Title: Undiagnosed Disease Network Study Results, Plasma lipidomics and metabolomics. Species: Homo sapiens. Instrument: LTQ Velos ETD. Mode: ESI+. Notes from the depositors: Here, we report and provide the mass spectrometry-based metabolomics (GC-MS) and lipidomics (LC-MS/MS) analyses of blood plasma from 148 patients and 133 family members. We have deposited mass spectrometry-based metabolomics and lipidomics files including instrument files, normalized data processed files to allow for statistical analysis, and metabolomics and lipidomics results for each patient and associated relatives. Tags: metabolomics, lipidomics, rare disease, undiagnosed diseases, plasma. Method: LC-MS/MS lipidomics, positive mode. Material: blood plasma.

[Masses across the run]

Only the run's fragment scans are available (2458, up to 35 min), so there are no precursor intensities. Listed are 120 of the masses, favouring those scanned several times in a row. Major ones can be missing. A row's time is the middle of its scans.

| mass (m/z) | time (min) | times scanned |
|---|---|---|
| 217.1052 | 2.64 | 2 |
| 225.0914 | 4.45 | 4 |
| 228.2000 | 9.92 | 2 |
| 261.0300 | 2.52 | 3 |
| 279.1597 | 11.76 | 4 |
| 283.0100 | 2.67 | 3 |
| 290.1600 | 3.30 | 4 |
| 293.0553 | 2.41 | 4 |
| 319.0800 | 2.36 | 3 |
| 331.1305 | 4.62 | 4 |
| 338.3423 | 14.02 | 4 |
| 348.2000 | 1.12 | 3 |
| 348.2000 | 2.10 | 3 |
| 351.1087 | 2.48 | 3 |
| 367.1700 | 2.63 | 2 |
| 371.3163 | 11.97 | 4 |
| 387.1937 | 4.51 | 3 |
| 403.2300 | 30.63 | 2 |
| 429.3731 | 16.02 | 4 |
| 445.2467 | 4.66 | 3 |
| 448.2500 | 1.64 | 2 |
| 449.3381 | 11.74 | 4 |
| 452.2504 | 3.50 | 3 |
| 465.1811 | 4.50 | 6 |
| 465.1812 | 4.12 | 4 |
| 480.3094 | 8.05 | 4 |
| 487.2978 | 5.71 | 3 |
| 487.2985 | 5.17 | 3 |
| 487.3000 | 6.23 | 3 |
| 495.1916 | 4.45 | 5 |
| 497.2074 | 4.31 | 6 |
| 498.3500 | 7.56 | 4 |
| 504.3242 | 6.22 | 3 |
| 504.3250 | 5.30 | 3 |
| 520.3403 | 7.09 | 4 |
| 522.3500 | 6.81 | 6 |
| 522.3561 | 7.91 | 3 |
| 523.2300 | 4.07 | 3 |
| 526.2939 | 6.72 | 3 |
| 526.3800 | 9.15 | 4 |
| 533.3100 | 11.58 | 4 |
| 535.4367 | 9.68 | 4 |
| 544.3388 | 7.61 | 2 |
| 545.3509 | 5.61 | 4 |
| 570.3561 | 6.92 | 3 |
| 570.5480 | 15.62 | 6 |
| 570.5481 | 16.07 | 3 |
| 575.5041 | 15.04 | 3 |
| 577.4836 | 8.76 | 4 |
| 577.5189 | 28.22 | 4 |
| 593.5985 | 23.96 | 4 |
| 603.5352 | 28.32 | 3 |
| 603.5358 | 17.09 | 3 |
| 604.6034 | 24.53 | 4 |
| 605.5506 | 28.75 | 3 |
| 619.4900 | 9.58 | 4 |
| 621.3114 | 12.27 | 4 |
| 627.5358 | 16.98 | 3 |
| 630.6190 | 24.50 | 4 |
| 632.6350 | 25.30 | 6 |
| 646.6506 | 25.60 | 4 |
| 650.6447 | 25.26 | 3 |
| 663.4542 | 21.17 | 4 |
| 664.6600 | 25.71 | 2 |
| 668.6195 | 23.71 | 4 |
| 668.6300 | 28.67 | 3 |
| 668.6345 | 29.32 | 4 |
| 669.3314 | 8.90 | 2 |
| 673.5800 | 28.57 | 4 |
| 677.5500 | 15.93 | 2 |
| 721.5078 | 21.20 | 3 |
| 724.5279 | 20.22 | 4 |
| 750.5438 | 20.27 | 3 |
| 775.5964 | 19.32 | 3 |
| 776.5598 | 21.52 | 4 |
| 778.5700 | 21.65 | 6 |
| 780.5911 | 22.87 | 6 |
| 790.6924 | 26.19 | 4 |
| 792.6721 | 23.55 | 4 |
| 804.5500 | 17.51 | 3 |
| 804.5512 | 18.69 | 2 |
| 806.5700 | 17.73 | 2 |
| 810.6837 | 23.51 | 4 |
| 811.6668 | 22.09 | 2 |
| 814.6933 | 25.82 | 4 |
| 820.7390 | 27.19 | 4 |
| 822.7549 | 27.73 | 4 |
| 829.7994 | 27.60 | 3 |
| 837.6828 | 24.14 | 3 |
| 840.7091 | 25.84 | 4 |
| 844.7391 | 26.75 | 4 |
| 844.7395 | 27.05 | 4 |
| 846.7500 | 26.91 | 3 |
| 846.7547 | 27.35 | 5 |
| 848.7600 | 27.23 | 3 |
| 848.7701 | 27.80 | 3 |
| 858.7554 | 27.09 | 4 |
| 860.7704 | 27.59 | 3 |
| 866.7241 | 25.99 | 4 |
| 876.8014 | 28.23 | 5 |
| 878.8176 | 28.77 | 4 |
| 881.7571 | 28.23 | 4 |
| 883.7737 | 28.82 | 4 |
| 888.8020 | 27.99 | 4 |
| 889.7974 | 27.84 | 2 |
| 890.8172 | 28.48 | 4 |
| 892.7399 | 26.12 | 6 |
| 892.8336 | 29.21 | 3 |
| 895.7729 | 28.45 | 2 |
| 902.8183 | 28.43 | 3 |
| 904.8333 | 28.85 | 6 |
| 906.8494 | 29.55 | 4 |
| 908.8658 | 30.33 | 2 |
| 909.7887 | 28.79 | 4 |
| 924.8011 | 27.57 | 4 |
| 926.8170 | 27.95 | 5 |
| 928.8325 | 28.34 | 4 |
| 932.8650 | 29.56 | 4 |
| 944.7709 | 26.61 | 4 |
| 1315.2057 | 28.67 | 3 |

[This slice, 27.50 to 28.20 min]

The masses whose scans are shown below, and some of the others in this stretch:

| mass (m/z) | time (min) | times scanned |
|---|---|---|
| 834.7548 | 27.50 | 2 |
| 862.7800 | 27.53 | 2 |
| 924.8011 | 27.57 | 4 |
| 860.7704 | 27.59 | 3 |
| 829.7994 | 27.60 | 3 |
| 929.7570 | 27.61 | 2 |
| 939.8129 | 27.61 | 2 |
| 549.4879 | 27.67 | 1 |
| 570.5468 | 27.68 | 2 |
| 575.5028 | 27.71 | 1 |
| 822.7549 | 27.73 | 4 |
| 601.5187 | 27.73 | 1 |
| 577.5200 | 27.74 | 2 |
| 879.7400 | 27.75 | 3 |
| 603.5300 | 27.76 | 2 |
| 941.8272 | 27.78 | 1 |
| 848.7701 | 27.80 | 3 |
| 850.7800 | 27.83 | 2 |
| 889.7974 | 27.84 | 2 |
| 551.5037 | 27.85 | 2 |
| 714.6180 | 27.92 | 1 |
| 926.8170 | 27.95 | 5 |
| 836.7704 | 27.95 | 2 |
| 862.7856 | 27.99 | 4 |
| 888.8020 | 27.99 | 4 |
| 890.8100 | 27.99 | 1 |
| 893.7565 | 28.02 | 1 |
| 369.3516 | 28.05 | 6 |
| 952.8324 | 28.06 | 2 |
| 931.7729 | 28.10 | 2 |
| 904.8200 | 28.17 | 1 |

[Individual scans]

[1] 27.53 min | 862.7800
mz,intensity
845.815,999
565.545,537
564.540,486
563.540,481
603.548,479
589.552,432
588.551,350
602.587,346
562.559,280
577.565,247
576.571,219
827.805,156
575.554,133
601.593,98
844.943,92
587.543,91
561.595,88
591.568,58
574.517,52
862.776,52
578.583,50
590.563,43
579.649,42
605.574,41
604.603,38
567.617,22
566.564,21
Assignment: Ion formula C54H102NO6+; adduct and structure open. What was isolated is the M+2 isotope of that ion.

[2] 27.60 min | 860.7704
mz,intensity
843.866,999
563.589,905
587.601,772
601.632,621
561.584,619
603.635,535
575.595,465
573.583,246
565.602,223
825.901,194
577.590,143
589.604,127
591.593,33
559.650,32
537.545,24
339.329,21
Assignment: Ion formula C54H102NO6+; adduct and structure open. A better scan would help confirm this.

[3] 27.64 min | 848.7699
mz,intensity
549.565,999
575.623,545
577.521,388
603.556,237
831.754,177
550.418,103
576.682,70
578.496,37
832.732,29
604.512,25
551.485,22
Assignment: Ion formula probably C53H102NO6+.

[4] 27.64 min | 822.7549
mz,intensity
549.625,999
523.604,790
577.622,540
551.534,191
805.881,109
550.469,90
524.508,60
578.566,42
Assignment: Ion formula C51H100NO6+; adduct and structure open. A better scan would help confirm this.

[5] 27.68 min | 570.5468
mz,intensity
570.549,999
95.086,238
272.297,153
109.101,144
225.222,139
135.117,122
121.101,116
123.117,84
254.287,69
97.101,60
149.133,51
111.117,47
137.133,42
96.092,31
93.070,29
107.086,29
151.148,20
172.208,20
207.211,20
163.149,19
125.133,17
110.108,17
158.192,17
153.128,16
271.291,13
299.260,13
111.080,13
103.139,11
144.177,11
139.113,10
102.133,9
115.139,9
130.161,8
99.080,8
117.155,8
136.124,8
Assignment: Ion formula probably C35H72NO4+. A better scan would help confirm this. Estimated probability 0.66.
Assigned peaks: 93.070: C7H9+; 95.086: C7H11+; 97.101: C7H13+; 107.086: C8H11+; 109.101: C8H13+; 111.080: C7H11O+; 111.117: C8H15+; 121.101: C9H13+; 123.117: C9H15+; 125.133: C9H17+; 135.117: C10H15+; 137.133: C10H17+; 139.113: C9H15O+; 149.133: C11H17+; 151.148: C11H19+; 153.128: C10H17O+; 163.149: C12H19+; 207.211: C15H27+; 225.222: C15H29O+; 299.260: C18H35O3+; 570.549: precursor

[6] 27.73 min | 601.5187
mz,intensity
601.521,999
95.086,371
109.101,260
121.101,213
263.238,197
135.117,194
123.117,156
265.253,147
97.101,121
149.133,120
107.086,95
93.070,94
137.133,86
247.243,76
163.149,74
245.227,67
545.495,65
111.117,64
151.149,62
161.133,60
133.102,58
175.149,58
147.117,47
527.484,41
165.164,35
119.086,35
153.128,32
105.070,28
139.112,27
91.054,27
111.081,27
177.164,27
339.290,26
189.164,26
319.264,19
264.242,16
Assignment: Ion formula probably C39H69O4+. Estimated probability 0.85.
Assigned peaks: 91.054: C7H7+; 93.070: C7H9+; 95.086: C7H11+; 97.101: C7H13+; 105.070: C8H9+; 107.086: C8H11+; 109.101: C8H13+; 111.081: C7H11O+; 111.117: C8H15+; 119.086: C9H11+; 121.101: C9H13+; 123.117: C9H15+; 133.102: C10H13+; 135.117: C10H15+; 137.133: C10H17+; 139.112: C9H15O+; 147.117: C11H15+; 149.133: C11H17+; 151.149: C11H19+; 153.128: C10H17O+; 161.133: C12H17+; 163.149: C12H19+; 165.164: C12H21+; 175.149: C13H19+; 177.164: C13H21+; 189.164: C14H21+; 245.227: C18H29+; 247.243: C18H31+; 263.238: C18H31O+; 265.253: C18H33O+; 319.264: C21H35O2+; 339.290: C21H39O3+; 527.484: C36H63O2+ (loss of C3H6O2); 545.495: C36H65O3+ (loss of C3H4O); 601.521: precursor

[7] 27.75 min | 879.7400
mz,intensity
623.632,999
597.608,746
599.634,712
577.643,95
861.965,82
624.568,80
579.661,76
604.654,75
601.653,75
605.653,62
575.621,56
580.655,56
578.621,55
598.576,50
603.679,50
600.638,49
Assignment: Ion formula C55H100NaO6+; adduct and structure open. A better scan would help confirm this.

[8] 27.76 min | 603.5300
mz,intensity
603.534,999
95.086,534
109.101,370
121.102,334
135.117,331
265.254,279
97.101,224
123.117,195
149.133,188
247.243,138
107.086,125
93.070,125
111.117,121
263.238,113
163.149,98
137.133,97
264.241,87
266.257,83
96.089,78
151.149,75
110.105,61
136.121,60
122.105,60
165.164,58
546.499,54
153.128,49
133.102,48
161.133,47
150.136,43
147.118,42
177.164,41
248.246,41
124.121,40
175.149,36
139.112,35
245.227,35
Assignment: Formula candidates: C34H71N2O6+ 0.57. Assuming C34H71N2O6+: fragment formulas: 265.254 C18H33O+, 263.238 C18H31O+, 247.243 C18H31+, 245.227 C18H29+, 177.164 C13H21+, 175.149 C13H19+, 165.164 C12H21+, 163.149 C12H19+, 161.133 C12H17+, 153.128 C10H17O+, 151.149 C11H19+, 149.133 C11H17+, 147.118 C11H15+, 139.112 C9H15O+, 137.133 C10H17+, 135.117 C10H15+, 133.102 C10H13+, 123.117 C9H15+, 121.102 C9H13+, 111.117 C8H15+, 109.101 C8H13+, 107.086 C8H11+, 97.101 C7H13+, 95.086 C7H11+, 93.070 C7H9+.

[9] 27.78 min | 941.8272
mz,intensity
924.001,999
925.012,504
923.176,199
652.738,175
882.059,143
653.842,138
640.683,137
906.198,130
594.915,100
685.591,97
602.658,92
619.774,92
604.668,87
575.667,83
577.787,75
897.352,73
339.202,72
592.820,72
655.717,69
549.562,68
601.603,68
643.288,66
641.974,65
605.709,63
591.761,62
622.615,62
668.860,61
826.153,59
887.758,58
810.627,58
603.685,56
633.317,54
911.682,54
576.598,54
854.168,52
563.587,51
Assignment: Ion formula probably C59H109N2O6+. Another ion of the same compound would help confirm this.

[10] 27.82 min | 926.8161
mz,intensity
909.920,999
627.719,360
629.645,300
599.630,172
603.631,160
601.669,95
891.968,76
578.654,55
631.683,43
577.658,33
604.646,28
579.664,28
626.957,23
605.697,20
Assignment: Ion formula probably C59H108NO6+. Some main peaks are unassigned, so the spectrum may be mixed.

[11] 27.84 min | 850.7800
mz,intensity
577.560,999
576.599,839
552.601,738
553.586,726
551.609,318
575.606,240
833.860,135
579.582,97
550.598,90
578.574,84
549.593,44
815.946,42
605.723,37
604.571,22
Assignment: Ion formula probably C53H102NO6+. What was isolated is the M+2 isotope of that ion.

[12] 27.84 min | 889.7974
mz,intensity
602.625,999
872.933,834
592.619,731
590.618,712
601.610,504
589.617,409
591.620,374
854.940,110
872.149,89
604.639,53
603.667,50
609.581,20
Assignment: Ion formula probably C55H105N2O6+. Another ion of the same compound would help confirm this. Estimated probability 0.59.
Assigned peaks: 591.620: C39H79N2O+; 602.625: C41H80NO+; 604.639: C41H82NO+

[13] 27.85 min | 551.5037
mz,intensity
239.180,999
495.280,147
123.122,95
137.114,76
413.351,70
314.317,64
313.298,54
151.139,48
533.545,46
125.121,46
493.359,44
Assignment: Ion formula probably C35H67O4+. Estimated probability 0.82.
Assigned peaks: 239.180: C18H23+

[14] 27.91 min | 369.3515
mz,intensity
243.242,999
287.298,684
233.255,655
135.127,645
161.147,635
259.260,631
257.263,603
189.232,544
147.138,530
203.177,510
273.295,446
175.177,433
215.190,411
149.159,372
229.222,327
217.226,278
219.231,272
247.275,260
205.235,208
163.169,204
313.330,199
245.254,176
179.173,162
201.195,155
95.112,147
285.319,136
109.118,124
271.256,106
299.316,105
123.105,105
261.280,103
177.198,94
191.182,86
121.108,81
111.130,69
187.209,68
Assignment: Ion formula C27H45+; adduct and structure open. A better scan would help confirm this. Some main peaks are unassigned, so the spectrum may be mixed.

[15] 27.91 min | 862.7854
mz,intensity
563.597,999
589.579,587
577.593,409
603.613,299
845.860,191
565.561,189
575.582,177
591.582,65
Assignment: Ion formula C54H104NO6+; adduct and structure open. A better scan would help confirm this.

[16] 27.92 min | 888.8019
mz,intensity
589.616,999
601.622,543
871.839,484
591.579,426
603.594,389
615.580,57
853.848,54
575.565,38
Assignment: Ion formula probably C56H106NO6+.

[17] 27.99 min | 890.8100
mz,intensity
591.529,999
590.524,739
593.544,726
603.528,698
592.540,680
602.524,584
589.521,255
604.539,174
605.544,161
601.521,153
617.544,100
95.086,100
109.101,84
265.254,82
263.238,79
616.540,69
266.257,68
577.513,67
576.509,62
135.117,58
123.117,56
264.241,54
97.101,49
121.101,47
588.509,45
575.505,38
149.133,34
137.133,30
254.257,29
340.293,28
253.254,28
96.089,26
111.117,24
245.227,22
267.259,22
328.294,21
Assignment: Ion formula C56H106NO6+; adduct and structure open. What was isolated is the M+2 isotope of that ion.

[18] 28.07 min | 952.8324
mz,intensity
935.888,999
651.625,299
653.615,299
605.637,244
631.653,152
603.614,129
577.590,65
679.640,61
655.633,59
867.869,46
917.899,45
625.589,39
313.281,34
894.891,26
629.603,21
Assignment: Ion formula probably C61H110NO6+. A better scan would help confirm this.

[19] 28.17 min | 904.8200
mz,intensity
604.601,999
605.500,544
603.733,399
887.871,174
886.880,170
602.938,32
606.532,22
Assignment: Ion formula probably C57H108NO6+. What was isolated is the M+2 isotope of that ion. Estimated probability 0.62.

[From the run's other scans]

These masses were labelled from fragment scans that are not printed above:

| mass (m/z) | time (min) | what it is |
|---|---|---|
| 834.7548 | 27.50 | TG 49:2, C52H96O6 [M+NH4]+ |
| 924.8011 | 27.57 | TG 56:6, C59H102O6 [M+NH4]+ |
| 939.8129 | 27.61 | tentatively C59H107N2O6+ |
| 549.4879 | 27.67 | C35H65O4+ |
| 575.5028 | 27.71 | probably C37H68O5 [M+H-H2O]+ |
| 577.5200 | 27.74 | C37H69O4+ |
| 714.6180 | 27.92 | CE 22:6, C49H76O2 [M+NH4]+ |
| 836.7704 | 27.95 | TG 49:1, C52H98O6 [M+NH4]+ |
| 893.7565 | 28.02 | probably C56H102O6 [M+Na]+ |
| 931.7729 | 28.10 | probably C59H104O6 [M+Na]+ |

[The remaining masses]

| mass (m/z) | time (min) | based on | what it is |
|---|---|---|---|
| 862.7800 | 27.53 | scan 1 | perhaps an isotope peak of C54H102NO6+ |
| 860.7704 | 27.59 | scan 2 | probably C54H102NO6+ |
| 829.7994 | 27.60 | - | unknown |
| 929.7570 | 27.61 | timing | probably [M+Na]+ of the molecule that gives 924.8011 (TG 56:6) |
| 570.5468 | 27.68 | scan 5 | tentatively C35H72NO4+ |
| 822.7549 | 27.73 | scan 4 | probably C51H100NO6+ |
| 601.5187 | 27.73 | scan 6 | tentatively C39H69O4+ |
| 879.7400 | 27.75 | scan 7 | probably C55H100NaO6+ |
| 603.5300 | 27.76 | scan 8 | unknown |
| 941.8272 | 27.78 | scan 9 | tentatively C59H109N2O6+ |
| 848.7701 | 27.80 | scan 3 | tentatively C53H102NO6+ |
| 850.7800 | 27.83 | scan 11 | perhaps an isotope peak of C53H102NO6+ |
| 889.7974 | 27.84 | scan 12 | tentatively C55H105N2O6+ |
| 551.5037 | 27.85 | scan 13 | tentatively C35H67O4+ |
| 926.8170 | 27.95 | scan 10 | tentatively C59H108NO6+ (the spectrum may be mixed) |
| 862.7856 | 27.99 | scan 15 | probably C54H104NO6+ |
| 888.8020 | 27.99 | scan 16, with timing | probably [M+NH4]+ of the molecule that gives 893.7565 (C56H102O6) |
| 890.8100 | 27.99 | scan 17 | perhaps an isotope peak of C56H106NO6+ |
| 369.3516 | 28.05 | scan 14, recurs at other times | probably C27H45+ (the spectrum may be mixed) (perhaps background, or a peak's tail) |
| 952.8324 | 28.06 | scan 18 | tentatively C61H110NO6+ |
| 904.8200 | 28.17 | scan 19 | perhaps an isotope peak of C57H108NO6+ |

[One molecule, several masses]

- At 27.57 min, 2 masses probably come from one molecule, TG 56:6 (C59H102O6): 924.8011 [M+NH4]+ and 929.7570 [M+Na]+.
- At 28.02 min, 2 masses probably come from one molecule, C56H102O6: 893.7565 [M+Na]+ and 888.8020 [M+NH4]+.